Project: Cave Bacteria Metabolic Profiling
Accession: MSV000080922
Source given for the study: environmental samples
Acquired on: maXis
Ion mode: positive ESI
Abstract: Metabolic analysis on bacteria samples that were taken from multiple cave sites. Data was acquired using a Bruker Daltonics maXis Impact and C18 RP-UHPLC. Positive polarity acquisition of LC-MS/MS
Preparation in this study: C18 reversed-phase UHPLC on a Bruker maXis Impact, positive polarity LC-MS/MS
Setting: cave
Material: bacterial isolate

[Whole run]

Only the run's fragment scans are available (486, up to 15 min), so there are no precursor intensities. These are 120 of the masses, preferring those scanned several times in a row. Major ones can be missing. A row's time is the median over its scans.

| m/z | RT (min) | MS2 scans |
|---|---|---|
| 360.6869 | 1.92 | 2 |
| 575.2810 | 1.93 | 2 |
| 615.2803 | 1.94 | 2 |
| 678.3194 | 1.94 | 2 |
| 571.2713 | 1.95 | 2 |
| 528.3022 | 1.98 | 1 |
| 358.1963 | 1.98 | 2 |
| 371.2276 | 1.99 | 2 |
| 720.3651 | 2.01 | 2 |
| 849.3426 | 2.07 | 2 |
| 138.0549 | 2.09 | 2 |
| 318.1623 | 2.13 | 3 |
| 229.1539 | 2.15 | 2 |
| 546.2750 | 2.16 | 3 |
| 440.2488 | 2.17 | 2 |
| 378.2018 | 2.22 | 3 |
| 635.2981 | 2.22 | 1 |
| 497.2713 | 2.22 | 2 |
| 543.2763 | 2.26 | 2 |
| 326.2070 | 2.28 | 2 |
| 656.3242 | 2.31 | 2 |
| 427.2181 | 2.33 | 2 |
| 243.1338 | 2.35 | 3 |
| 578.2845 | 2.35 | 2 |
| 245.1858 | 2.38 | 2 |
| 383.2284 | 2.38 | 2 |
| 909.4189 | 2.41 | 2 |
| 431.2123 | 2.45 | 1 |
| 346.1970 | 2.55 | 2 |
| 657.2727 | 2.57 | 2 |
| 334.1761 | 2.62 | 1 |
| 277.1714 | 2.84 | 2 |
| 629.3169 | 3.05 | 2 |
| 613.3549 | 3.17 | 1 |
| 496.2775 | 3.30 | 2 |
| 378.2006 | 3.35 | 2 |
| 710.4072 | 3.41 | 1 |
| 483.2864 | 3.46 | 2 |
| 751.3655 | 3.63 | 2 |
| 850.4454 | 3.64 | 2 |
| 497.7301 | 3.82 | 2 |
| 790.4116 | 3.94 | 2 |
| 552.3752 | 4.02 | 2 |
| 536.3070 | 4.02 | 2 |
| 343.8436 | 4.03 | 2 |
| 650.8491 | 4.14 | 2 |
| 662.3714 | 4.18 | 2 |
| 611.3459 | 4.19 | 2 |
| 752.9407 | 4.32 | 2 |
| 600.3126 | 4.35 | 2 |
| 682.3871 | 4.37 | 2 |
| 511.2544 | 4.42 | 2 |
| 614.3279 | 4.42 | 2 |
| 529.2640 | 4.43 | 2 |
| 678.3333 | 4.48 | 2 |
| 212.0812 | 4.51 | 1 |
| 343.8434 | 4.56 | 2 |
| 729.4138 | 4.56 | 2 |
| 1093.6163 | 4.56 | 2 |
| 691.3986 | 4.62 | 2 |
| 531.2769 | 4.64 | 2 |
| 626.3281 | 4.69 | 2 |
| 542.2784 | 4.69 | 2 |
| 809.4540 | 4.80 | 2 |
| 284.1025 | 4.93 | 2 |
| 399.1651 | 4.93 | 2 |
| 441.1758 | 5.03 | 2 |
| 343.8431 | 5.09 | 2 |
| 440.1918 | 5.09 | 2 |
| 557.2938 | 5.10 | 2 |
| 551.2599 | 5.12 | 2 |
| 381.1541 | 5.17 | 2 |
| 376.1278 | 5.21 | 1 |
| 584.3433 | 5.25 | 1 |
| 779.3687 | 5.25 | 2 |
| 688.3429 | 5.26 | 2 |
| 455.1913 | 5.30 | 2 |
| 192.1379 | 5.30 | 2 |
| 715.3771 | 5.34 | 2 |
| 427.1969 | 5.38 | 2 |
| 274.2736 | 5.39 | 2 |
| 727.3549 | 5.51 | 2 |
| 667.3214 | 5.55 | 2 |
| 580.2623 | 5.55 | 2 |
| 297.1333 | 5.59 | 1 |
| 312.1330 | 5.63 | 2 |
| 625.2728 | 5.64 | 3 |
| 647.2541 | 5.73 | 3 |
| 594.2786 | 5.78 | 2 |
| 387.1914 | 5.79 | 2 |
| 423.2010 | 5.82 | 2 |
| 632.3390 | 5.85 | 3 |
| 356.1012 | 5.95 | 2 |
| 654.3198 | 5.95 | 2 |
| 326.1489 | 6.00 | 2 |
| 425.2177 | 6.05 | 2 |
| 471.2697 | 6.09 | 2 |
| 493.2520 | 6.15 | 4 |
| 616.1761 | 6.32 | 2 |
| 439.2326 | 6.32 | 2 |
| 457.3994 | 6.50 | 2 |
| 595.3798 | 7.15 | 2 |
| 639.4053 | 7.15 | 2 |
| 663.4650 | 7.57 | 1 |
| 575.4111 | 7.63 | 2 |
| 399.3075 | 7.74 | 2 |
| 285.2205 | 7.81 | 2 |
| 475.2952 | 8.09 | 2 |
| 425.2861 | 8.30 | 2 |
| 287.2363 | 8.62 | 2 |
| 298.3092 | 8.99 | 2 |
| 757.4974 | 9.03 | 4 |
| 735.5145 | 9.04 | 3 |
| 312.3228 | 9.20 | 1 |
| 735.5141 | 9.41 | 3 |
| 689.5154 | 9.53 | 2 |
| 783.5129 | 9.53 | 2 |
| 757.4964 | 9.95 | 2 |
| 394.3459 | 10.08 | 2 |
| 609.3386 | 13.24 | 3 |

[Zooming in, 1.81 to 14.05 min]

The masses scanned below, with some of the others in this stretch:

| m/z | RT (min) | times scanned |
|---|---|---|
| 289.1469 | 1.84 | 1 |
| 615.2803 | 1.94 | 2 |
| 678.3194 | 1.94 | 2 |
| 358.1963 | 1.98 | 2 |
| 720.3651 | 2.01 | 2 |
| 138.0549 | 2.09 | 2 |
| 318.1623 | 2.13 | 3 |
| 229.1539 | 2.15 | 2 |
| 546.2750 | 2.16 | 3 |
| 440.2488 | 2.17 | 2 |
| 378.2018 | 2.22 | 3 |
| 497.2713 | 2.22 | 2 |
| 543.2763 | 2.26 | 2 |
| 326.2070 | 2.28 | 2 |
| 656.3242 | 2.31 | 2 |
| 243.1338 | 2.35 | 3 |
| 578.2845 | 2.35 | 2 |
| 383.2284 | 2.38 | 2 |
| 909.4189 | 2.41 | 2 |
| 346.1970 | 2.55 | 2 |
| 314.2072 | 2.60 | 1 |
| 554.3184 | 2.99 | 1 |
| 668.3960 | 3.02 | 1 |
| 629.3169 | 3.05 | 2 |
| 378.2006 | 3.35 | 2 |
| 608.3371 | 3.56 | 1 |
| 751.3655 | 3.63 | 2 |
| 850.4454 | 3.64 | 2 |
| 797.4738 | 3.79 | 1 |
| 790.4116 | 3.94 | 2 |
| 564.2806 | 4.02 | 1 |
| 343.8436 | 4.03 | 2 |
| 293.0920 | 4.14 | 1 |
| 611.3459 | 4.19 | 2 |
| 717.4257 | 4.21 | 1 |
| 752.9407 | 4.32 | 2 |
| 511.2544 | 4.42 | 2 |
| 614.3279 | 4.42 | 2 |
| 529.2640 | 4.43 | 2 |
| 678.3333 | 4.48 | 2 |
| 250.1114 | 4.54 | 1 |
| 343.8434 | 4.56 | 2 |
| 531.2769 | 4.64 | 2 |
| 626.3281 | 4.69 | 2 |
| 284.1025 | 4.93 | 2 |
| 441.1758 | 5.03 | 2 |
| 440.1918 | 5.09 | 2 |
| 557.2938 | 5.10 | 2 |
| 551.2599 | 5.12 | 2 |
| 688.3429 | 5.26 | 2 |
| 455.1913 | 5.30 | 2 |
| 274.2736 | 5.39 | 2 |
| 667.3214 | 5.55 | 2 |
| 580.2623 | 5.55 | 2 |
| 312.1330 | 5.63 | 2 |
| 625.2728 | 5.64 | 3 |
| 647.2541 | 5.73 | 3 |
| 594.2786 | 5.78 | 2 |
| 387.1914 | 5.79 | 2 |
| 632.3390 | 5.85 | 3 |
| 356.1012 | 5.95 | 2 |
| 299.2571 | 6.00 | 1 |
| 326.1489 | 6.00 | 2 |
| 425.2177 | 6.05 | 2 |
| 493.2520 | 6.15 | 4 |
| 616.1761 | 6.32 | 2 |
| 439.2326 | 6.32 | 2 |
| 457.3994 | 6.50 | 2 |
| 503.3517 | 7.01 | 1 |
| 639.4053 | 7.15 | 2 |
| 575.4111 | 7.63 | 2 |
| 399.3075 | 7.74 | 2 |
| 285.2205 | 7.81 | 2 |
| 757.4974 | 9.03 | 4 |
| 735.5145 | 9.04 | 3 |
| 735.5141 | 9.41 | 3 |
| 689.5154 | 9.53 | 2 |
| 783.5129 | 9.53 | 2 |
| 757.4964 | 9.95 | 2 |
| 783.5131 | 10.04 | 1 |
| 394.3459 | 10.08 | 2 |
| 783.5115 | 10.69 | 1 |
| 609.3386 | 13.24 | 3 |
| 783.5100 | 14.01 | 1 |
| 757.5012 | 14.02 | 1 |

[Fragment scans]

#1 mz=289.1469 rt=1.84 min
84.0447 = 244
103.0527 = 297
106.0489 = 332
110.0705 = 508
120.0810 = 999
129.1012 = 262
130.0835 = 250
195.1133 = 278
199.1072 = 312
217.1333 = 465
By mass alone: 106.0489 C3H8NO3+. No confident formula. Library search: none.

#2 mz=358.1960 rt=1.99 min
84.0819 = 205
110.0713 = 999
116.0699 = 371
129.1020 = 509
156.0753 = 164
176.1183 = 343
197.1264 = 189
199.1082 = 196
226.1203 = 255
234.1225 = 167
Likely formula C16H27N3O6 ([M+H]+, ion C16H28N3O6+). Likely class: Carboxylic acids and derivatives.
Peak formulas, by exact mass: m/z 199.1082 C9H15N2O3+; m/z 197.1264 C10H17N2O2+; m/z 176.1183 C10H14N3+; m/z 156.0753 C6H10N3O2+; m/z 129.1020 C6H13N2O+; m/z 116.0699 C5H10NO2+; m/z 110.0713 C5H8N3+; m/z 84.0819 C5H10N+

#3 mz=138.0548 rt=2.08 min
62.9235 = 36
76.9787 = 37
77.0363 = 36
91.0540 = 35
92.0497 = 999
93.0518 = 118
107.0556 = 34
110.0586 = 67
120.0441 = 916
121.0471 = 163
C7H7NO2, seen as [M+H]+. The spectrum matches 2-Aminobenzoic acid, c1cccc(C(=O)O)c1N (MSI level 2). The spectrum does not separate it from 2-Pyridylacetic acid (O=C(O)Cc1ccccn1). (Benzenoids / Benzene and substituted derivatives).
Peak formulas, by exact mass: m/z 120.0441 C7H6NO+ (loss of H2O); m/z 110.0586 C6H8NO+ (loss of CO); m/z 92.0497 C6H6N+ (loss of CH2O2)

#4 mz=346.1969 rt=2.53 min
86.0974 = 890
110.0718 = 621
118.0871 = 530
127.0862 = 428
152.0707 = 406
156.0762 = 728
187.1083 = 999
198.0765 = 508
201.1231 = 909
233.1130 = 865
Likely formula C15H27N3O6 ([M+H]+, ion C15H28N3O6+).
Peak formulas, by exact mass: m/z 233.1130 C9H17N2O5+; m/z 201.1231 C9H17N2O3+; m/z 198.0765 C9H12NO4+; m/z 187.1083 C8H15N2O3+; m/z 156.0762 C6H10N3O2+; m/z 152.0707 C8H10NO2+; m/z 127.0862 C6H11N2O+; m/z 118.0871 C5H12NO2+; m/z 110.0718 C5H8N3+; m/z 86.0974 C5H12N+

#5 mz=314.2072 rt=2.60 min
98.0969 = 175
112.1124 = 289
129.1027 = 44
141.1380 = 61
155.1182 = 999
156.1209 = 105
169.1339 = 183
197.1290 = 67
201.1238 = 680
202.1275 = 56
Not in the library, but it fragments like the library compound (CC(CC(N)=O)NCC(=O)NC(C(=O)O)C(C)C) offset by +54.0470 = +C4H6. So [M+H]+ of C15H27N3O4. The link is tentative.
Peak formulas, by exact mass: m/z 201.1238 C9H17N2O3+; m/z 169.1339 C9H17N2O+; m/z 155.1182 C8H15N2O+; m/z 98.0969 C6H12N+

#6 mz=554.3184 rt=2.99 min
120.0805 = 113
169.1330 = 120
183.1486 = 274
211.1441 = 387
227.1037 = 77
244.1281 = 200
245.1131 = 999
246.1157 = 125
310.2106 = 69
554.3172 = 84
Likely formula C26H43N5O8 ([M+H]+, ion C26H44N5O8+).
Structure candidates for C26H43N5O8 [M+H]+, most likely first: CC(C)CC(N)C(=O)N1CCCC1C(=O)NC(C(=O)N1CCCC1C(=O)NC(CCC(=O)O)C(=O)O)C(C)C (in silico): 0.09; CCC(C)C(N)C(=O)N1CCCC1C(=O)NC(C(=O)N1CCCC1C(=O)NC(CCC(=O)O)C(=O)O)C(C)C (in silico): 0.03; not listed: 0.88
Peak formulas, by exact mass: m/z 554.3172 C26H44N5O8+ (precursor); m/z 245.1131 C10H17N2O5+; m/z 227.1037 C10H15N2O4+; m/z 211.1441 C11H19N2O2+; m/z 183.1486 C10H19N2O+; m/z 169.1330 C9H17N2O+; m/z 120.0805 C8H10N+

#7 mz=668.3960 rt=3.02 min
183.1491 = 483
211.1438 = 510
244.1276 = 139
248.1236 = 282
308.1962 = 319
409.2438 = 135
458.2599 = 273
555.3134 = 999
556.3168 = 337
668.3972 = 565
[M+H]+ of C31H53N7O9; a weak lead is CCC(C)C(N)C(=O)N1CCCC1C(=O)N1CCCC1C(=O)NC(CC(C)C)C(=O)NC(C(=O)NC(CCC(N)=O)C(=O)O)C(C)O or something close to it. Likely class: Polypeptides.
Structure candidates for C31H53N7O9 [M+H]+, most likely first: CCC(C)C(N)C(=O)N1CCCC1C(=O)N1CCCC1C(=O)NC(CC(C)C)C(=O)NC(C(=O)NC(CCC(N)=O)C(=O)O)C(C)O: 0.24; not listed: 0.76
Peak formulas, by exact mass: m/z 668.3972 C31H54N7O9+ (precursor); m/z 211.1438 C11H19N2O2+; m/z 183.1491 C10H19N2O+

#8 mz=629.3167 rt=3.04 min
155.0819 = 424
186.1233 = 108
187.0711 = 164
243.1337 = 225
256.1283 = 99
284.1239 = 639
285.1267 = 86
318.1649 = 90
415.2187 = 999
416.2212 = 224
Likely formula C27H44N6O11 ([M+H]+, ion C27H45N6O11+).
Peak formulas, by exact mass: m/z 284.1239 C12H18N3O5+; m/z 186.1233 C8H16N3O2+; m/z 155.0819 C7H11N2O2+

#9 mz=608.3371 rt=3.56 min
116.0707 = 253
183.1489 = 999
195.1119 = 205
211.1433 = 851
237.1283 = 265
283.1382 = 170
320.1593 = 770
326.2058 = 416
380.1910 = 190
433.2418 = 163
Likely formula C28H45N7O8 ([M+H]+, ion C28H46N7O8+).
Peak formulas, by exact mass: m/z 211.1433 C11H19N2O2+; m/z 195.1119 C10H15N2O2+; m/z 183.1489 C10H19N2O+; m/z 116.0707 C5H10NO2+

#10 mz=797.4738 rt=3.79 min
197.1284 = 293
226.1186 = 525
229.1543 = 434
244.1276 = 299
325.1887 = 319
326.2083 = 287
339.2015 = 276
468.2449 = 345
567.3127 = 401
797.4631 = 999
No confident formula. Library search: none.

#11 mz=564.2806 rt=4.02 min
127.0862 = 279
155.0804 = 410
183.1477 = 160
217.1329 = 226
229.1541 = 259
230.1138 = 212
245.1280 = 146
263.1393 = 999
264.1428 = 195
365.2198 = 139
Likely formula C30H37N5O6 ([M+H]+, ion C30H38N5O6+). Likely class: Polypeptides.
Structure candidates for C30H37N5O6 [M+H]+, most likely first: NCC(=O)N1CCCC1C(=O)NC(Cc1ccccc1)C(=O)N1CCCC1C(=O)NC(Cc1ccccc1)C(=O)O (in silico): 0.22; not listed: 0.78
Peak formulas, by exact mass: m/z 263.1393 C14H19N2O3+; m/z 245.1280 C14H17N2O2+; m/z 230.1138 C9H16N3O4+; m/z 229.1541 C11H21N2O3+; m/z 217.1329 C13H17N2O+; m/z 127.0862 C6H11N2O+

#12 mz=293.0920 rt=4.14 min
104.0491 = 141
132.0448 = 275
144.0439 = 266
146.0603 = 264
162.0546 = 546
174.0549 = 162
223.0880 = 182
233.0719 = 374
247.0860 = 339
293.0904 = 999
Likely formula C17H12N2O3 ([M+H]+, ion C17H13N2O3+).
Structure candidates, most likely first: O=C1CC2(O)c3ccccc3N3C(=O)c4ccccc4N1C32 as [M+H]+: 0.18; 2-[(2,5-dioxo-1-phenylpyrrolidin-3-yl)amino]benzoic acid, O=C(O)c1ccccc1NC1CC(=O)N(c2ccccc2)C1=O as [M+H-H2O]+: 0.07; 3-(1,2-benzoxazol-3-yl)-1-phenylpyrrolidine-2,5-dione, O=C1CC(c2noc3ccccc23)C(=O)N1c1ccccc1 as [M+H]+: 0.04; not listed: 0.71
Peak formulas, by exact mass: m/z 293.0904 C17H13N2O3+ (precursor); m/z 247.0860 C16H11N2O+ (loss of CH2O2); m/z 233.0719 C15H9N2O+ (loss of C2H4O2); m/z 223.0880 C14H11N2O+ (loss of C3H2O2); m/z 174.0549 C10H8NO2+; m/z 162.0546 C9H8NO2+; m/z 146.0603 C9H8NO+; m/z 144.0439 C9H6NO+; m/z 132.0448 C8H6NO+; m/z 104.0491 C7H6N+

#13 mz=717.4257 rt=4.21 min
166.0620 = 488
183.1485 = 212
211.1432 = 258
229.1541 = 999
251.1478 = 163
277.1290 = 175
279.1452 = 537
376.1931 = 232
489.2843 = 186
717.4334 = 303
No confident formula. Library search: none.

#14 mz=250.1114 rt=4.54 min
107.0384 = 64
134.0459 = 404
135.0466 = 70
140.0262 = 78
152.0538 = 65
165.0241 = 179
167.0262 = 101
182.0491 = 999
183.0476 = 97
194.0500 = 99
Likely formula C11H15N5S ([M+H]+, ion C11H16N5S+). Likely class: Imidazopyrimidines.
Structure candidates for C11H15N5S [M+H]+, most likely first: N-(3-methylbut-2-enyl)-2-methylsulfanyl-7H-purin-6-amine, CSc1nc(NCC=C(C)C)c2[nH]cnc2n1: 0.34; not listed: 0.66
Peak formulas, by exact mass: m/z 194.0500 C7H8N5S+ (loss of C4H8); m/z 182.0491 C6H8N5S+ (loss of C5H8); m/z 165.0241 C6H5N4S+ (loss of C5H11N); m/z 152.0538 C8H10NS+ (loss of C3H6N4); m/z 140.0262 C5H6N3S+; m/z 134.0459 C5H4N5+

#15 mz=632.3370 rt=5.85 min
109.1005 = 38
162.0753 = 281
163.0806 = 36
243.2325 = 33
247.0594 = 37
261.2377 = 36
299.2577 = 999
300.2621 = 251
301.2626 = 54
Ion formula C27H55NO13P+; adduct and structure open.
Peak formulas, by exact mass: m/z 299.2577 C18H35O3+; m/z 162.0753 C6H12NO4+

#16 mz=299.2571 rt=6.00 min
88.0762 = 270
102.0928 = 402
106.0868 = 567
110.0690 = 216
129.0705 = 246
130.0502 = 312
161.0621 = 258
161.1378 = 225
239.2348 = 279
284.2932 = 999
Tentative composition C18H35O3+. A better scan would help confirm this. Some main peaks are unassigned, so the spectrum may be mixed.

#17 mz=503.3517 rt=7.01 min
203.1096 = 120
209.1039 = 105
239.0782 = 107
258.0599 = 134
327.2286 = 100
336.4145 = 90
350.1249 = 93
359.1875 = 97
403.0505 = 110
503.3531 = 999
Tentative composition C25H52NaO8+. This ion alone may not settle the call.

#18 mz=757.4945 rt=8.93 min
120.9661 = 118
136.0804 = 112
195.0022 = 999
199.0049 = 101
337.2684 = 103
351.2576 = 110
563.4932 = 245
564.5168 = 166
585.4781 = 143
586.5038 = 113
Tentative composition C39H75NaO10P+. A better scan would help confirm this.
Peak formulas, by exact mass: m/z 195.0022 C3H9NaO6P+

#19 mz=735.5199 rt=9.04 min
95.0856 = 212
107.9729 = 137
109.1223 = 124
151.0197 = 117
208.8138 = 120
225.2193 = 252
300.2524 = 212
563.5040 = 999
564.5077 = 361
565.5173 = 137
Tentative composition C39H76O10P+.
Peak formulas, by exact mass: m/z 563.5040 C36H67O4+; m/z 225.2193 C15H29O+; m/z 95.0856 C7H11+

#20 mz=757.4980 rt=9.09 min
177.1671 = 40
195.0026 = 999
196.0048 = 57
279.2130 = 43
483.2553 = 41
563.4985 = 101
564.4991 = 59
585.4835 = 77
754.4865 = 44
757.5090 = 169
Tentative composition C39H75NaO10P+.
Peak formulas, by exact mass: m/z 279.2130 C21H27+; m/z 195.0026 C3H9NaO6P+

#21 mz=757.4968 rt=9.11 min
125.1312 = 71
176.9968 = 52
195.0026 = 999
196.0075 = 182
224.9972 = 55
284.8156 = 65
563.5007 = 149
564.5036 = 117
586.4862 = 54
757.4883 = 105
Likely formula C39H75O10P ([M+Na]+, ion C39H75NaO10P+).
Peak formulas, by exact mass: m/z 224.9972 C9H6O5P+; m/z 195.0026 C3H9NaO6P+; m/z 125.1312 C9H17+

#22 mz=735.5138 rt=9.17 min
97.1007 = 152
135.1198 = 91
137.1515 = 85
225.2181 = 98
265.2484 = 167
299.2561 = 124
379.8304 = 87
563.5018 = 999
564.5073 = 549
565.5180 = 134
Elutes with scan 21, and together they fit one molecule, C39H75O10P, as [M+Na]+ there and [M+H]+ here. That would make the ion C39H76O10P+.
Peak formulas, by exact mass: m/z 299.2561 C18H35O3+; m/z 97.1007 C7H13+

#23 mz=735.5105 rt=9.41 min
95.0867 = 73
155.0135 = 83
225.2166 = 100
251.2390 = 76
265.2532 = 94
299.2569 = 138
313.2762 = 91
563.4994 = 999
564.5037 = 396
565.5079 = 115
Likely formula C39H75O10P ([M+H]+, ion C39H76O10P+).
Peak formulas, by exact mass: m/z 313.2762 C19H37O3+; m/z 299.2569 C18H35O3+; m/z 265.2532 C18H33O+; m/z 251.2390 C17H31O+; m/z 95.0867 C7H11+

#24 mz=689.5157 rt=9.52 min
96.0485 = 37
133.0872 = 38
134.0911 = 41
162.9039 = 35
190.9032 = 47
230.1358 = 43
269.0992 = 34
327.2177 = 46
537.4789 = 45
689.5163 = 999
Tentative composition C38H74O8P+. A better scan would help confirm this.

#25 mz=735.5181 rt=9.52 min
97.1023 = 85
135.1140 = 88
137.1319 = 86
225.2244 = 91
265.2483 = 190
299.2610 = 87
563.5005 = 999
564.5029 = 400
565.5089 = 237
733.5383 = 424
Tentative composition C39H76O10P+.
Peak formulas, by exact mass: m/z 299.2610 C18H35O3+; m/z 137.1319 C10H17+; m/z 97.1023 C7H13+

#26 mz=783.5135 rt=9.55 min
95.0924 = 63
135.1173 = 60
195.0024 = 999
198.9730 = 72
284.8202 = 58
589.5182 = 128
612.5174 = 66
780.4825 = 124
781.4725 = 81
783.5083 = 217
Tentative composition C41H77NaO10P+.
Peak formulas, by exact mass: m/z 783.5083 C41H77NaO10P+ (precursor); m/z 195.0024 C3H9NaO6P+; m/z 135.1173 C10H15+

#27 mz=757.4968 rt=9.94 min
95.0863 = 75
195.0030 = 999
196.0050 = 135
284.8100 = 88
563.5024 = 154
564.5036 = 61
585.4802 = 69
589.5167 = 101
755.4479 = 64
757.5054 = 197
Tentative composition C39H75NaO10P+.
Peak formulas, by exact mass: m/z 757.5054 C39H75NaO10P+ (precursor); m/z 195.0030 C3H9NaO6P+; m/z 95.0863 C7H11+

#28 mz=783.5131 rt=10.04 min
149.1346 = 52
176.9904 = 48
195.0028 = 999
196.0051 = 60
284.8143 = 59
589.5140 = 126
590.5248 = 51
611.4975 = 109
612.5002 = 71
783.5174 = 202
Likely formula C41H77O10P ([M+Na]+, ion C41H77NaO10P+). Likely class: Glycerophospholipids.
Peak formulas, by exact mass: m/z 783.5174 C41H77NaO10P+ (precursor); m/z 195.0028 C3H9NaO6P+

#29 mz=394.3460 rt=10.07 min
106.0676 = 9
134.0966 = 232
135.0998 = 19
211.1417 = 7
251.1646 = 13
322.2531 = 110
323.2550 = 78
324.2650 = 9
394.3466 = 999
Likely DODPA, CC(C)(C)CC(C)(C)c1ccc(Nc2ccc(C(C)(C)CC(C)(C)C)cc2)cc1 (C28H43N, [M+H]+). Likely class: Benzene and substituted derivatives.
Structure candidates for C28H43N [M+H]+, most likely first: DODPA, CC(C)(C)CC(C)(C)c1ccc(Nc2ccc(C(C)(C)CC(C)(C)C)cc2)cc1: 0.71; CCCCCC(C)(C)c1ccc(Nc2ccc(C(C)(C)CCCCC)cc2)cc1: 0.12; CCC(C)(C)C(C)(C)c1ccc(Nc2ccc(C(C)(C)C(C)(C)CC)cc2)cc1: 0.04; not listed: 0.13
Peak formulas, by exact mass: m/z 394.3466 C28H44N+ (precursor); m/z 322.2531 C23H32N+ (piece *C(C)(C)c1ccc(Nc2ccc(C(C)(C)CC(C)(C)C)cc2)cc1); m/z 134.0966 C9H12N+

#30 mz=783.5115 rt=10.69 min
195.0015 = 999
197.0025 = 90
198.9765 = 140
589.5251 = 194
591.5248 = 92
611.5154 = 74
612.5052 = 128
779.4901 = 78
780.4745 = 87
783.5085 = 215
Tentative composition C41H77NaO10P+.
Peak formulas, by exact mass: m/z 783.5085 C41H77NaO10P+ (precursor); m/z 589.5251 C38H69O4+; m/z 198.9765 C5H5NaO5P+

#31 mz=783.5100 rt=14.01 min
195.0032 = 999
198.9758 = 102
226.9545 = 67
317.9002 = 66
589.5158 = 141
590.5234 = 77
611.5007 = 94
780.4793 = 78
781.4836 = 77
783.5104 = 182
Tentative composition C41H77NaO10P+.
Peak formulas, by exact mass: m/z 783.5104 C41H77NaO10P+ (precursor); m/z 226.9545 C2H5NaO9P+; m/z 198.9758 C5H5NaO5P+

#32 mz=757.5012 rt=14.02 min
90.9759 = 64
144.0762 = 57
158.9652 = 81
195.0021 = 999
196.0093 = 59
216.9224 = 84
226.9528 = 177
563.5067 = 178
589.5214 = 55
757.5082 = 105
Tentative composition C39H75NaO10P+.
Peak formulas, by exact mass: m/z 757.5082 C39H75NaO10P+ (precursor); m/z 195.0021 C3H9NaO6P+

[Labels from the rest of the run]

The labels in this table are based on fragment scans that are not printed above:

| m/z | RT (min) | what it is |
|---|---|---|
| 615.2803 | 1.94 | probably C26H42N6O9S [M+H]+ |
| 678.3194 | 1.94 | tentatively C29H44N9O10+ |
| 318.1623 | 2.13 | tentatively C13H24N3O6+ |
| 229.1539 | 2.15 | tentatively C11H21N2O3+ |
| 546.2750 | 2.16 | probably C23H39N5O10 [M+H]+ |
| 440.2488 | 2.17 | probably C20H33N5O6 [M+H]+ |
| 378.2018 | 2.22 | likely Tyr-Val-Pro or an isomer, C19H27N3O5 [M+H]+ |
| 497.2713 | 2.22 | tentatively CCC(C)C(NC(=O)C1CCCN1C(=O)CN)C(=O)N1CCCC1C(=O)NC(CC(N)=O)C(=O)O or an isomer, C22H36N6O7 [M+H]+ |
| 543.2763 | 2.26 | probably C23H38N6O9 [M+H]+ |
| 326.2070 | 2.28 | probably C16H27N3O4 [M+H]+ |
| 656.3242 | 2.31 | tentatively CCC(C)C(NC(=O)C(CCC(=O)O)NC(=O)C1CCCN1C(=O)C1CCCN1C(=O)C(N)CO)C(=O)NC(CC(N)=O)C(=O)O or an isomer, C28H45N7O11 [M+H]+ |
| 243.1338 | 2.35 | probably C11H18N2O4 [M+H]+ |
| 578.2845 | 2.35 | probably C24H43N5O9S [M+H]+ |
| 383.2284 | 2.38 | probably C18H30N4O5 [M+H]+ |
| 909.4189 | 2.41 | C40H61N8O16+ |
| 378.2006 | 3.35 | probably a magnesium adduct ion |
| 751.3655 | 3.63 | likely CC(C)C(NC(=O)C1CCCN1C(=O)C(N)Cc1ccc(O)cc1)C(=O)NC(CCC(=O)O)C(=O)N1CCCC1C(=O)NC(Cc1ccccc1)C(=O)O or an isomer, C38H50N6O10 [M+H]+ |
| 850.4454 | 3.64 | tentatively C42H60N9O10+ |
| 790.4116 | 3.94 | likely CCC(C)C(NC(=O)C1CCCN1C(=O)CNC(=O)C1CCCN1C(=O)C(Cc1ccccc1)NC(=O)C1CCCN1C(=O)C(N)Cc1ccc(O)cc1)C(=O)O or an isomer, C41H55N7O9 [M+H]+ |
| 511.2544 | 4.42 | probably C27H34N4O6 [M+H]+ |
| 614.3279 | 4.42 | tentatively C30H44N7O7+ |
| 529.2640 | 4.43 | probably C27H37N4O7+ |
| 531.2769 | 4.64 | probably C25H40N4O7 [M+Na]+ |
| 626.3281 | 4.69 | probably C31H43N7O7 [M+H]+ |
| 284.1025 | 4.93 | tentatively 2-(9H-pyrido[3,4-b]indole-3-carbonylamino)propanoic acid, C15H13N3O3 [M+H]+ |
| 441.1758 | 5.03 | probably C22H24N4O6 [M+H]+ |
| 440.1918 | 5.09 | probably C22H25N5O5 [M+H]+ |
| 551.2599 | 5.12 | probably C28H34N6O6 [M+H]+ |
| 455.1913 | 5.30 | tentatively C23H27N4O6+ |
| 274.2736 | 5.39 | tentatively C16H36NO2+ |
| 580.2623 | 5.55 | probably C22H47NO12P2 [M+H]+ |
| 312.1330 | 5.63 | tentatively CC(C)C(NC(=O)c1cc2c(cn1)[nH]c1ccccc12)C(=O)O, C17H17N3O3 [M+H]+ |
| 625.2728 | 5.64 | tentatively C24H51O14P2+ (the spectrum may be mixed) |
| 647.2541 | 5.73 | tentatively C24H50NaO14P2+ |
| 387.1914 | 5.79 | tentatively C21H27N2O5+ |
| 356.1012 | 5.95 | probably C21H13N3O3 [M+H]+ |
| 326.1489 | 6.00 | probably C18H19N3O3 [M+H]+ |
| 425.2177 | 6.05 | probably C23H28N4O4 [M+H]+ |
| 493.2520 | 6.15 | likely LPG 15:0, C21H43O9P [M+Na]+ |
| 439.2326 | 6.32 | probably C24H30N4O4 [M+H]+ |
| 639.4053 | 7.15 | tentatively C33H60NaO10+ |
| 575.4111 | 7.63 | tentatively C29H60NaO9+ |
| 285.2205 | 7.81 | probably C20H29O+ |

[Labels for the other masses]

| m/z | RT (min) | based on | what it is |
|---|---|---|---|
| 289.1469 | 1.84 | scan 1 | no label |
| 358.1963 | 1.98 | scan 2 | probably C16H27N3O6 [M+H]+ |
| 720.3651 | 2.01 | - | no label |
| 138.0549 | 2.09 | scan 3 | putatively 2-Aminobenzoic acid or an isomer, C7H7NO2 [M+H]+ |
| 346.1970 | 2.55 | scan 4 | probably C15H27N3O6 [M+H]+ |
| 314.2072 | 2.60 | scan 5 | probably C15H27N3O4 [M+H]+ |
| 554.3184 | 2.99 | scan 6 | probably C26H43N5O8 [M+H]+ |
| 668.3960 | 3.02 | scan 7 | tentatively CCC(C)C(N)C(=O)N1CCCC1C(=O)N1CCCC1C(=O)NC(CC(C)C)C(=O)NC(C(=O)NC(CCC(N)=O)C(=O)O)C(C)O or an isomer, C31H53N7O9 [M+H]+ |
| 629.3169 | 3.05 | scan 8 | probably C27H44N6O11 [M+H]+ |
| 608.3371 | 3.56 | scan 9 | probably C28H45N7O8 [M+H]+ |
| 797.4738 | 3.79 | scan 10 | no label |
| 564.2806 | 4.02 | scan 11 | probably C30H37N5O6 [M+H]+ |
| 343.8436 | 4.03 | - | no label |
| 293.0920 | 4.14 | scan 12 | probably C17H12N2O3 [M+H]+ |
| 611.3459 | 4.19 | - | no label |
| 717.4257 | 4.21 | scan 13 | no label |
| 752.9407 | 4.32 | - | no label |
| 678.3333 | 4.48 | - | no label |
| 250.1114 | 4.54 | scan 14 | probably C11H15N5S [M+H]+ |
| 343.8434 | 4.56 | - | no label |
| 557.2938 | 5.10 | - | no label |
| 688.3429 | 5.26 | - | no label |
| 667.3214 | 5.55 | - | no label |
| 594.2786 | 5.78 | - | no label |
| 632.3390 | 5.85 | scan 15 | C27H55NO13P+ |
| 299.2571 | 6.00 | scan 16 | tentatively C18H35O3+ (the spectrum may be mixed) |
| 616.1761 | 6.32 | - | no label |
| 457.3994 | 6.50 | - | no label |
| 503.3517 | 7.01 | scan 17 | tentatively C25H52NaO8+ |
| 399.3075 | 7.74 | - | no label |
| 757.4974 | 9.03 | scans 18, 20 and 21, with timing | probably [M+Na]+ of the molecule that gives 735.5145 (C39H75O10P) |
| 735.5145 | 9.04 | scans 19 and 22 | probably C39H75O10P [M+H]+ |
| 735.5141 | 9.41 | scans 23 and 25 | probably C39H75O10P [M+H]+ |
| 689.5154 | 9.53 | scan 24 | tentatively C38H74O8P+ |
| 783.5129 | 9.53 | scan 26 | tentatively C41H77NaO10P+ |
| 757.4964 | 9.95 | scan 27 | tentatively C39H75NaO10P+ |
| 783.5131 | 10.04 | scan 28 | probably C41H77O10P [M+Na]+ |
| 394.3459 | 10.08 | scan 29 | likely DODPA, C28H43N [M+H]+, usually a lab contaminant |
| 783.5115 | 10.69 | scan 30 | tentatively C41H77NaO10P+ |
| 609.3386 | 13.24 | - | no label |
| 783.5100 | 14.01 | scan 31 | tentatively C41H77NaO10P+ |
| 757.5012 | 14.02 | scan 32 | tentatively C39H75NaO10P+ |

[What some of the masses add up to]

- At 9.04 min, 2 masses probably come from one molecule, C39H75O10P: 735.5145 [M+H]+ and 757.4974 [M+Na]+.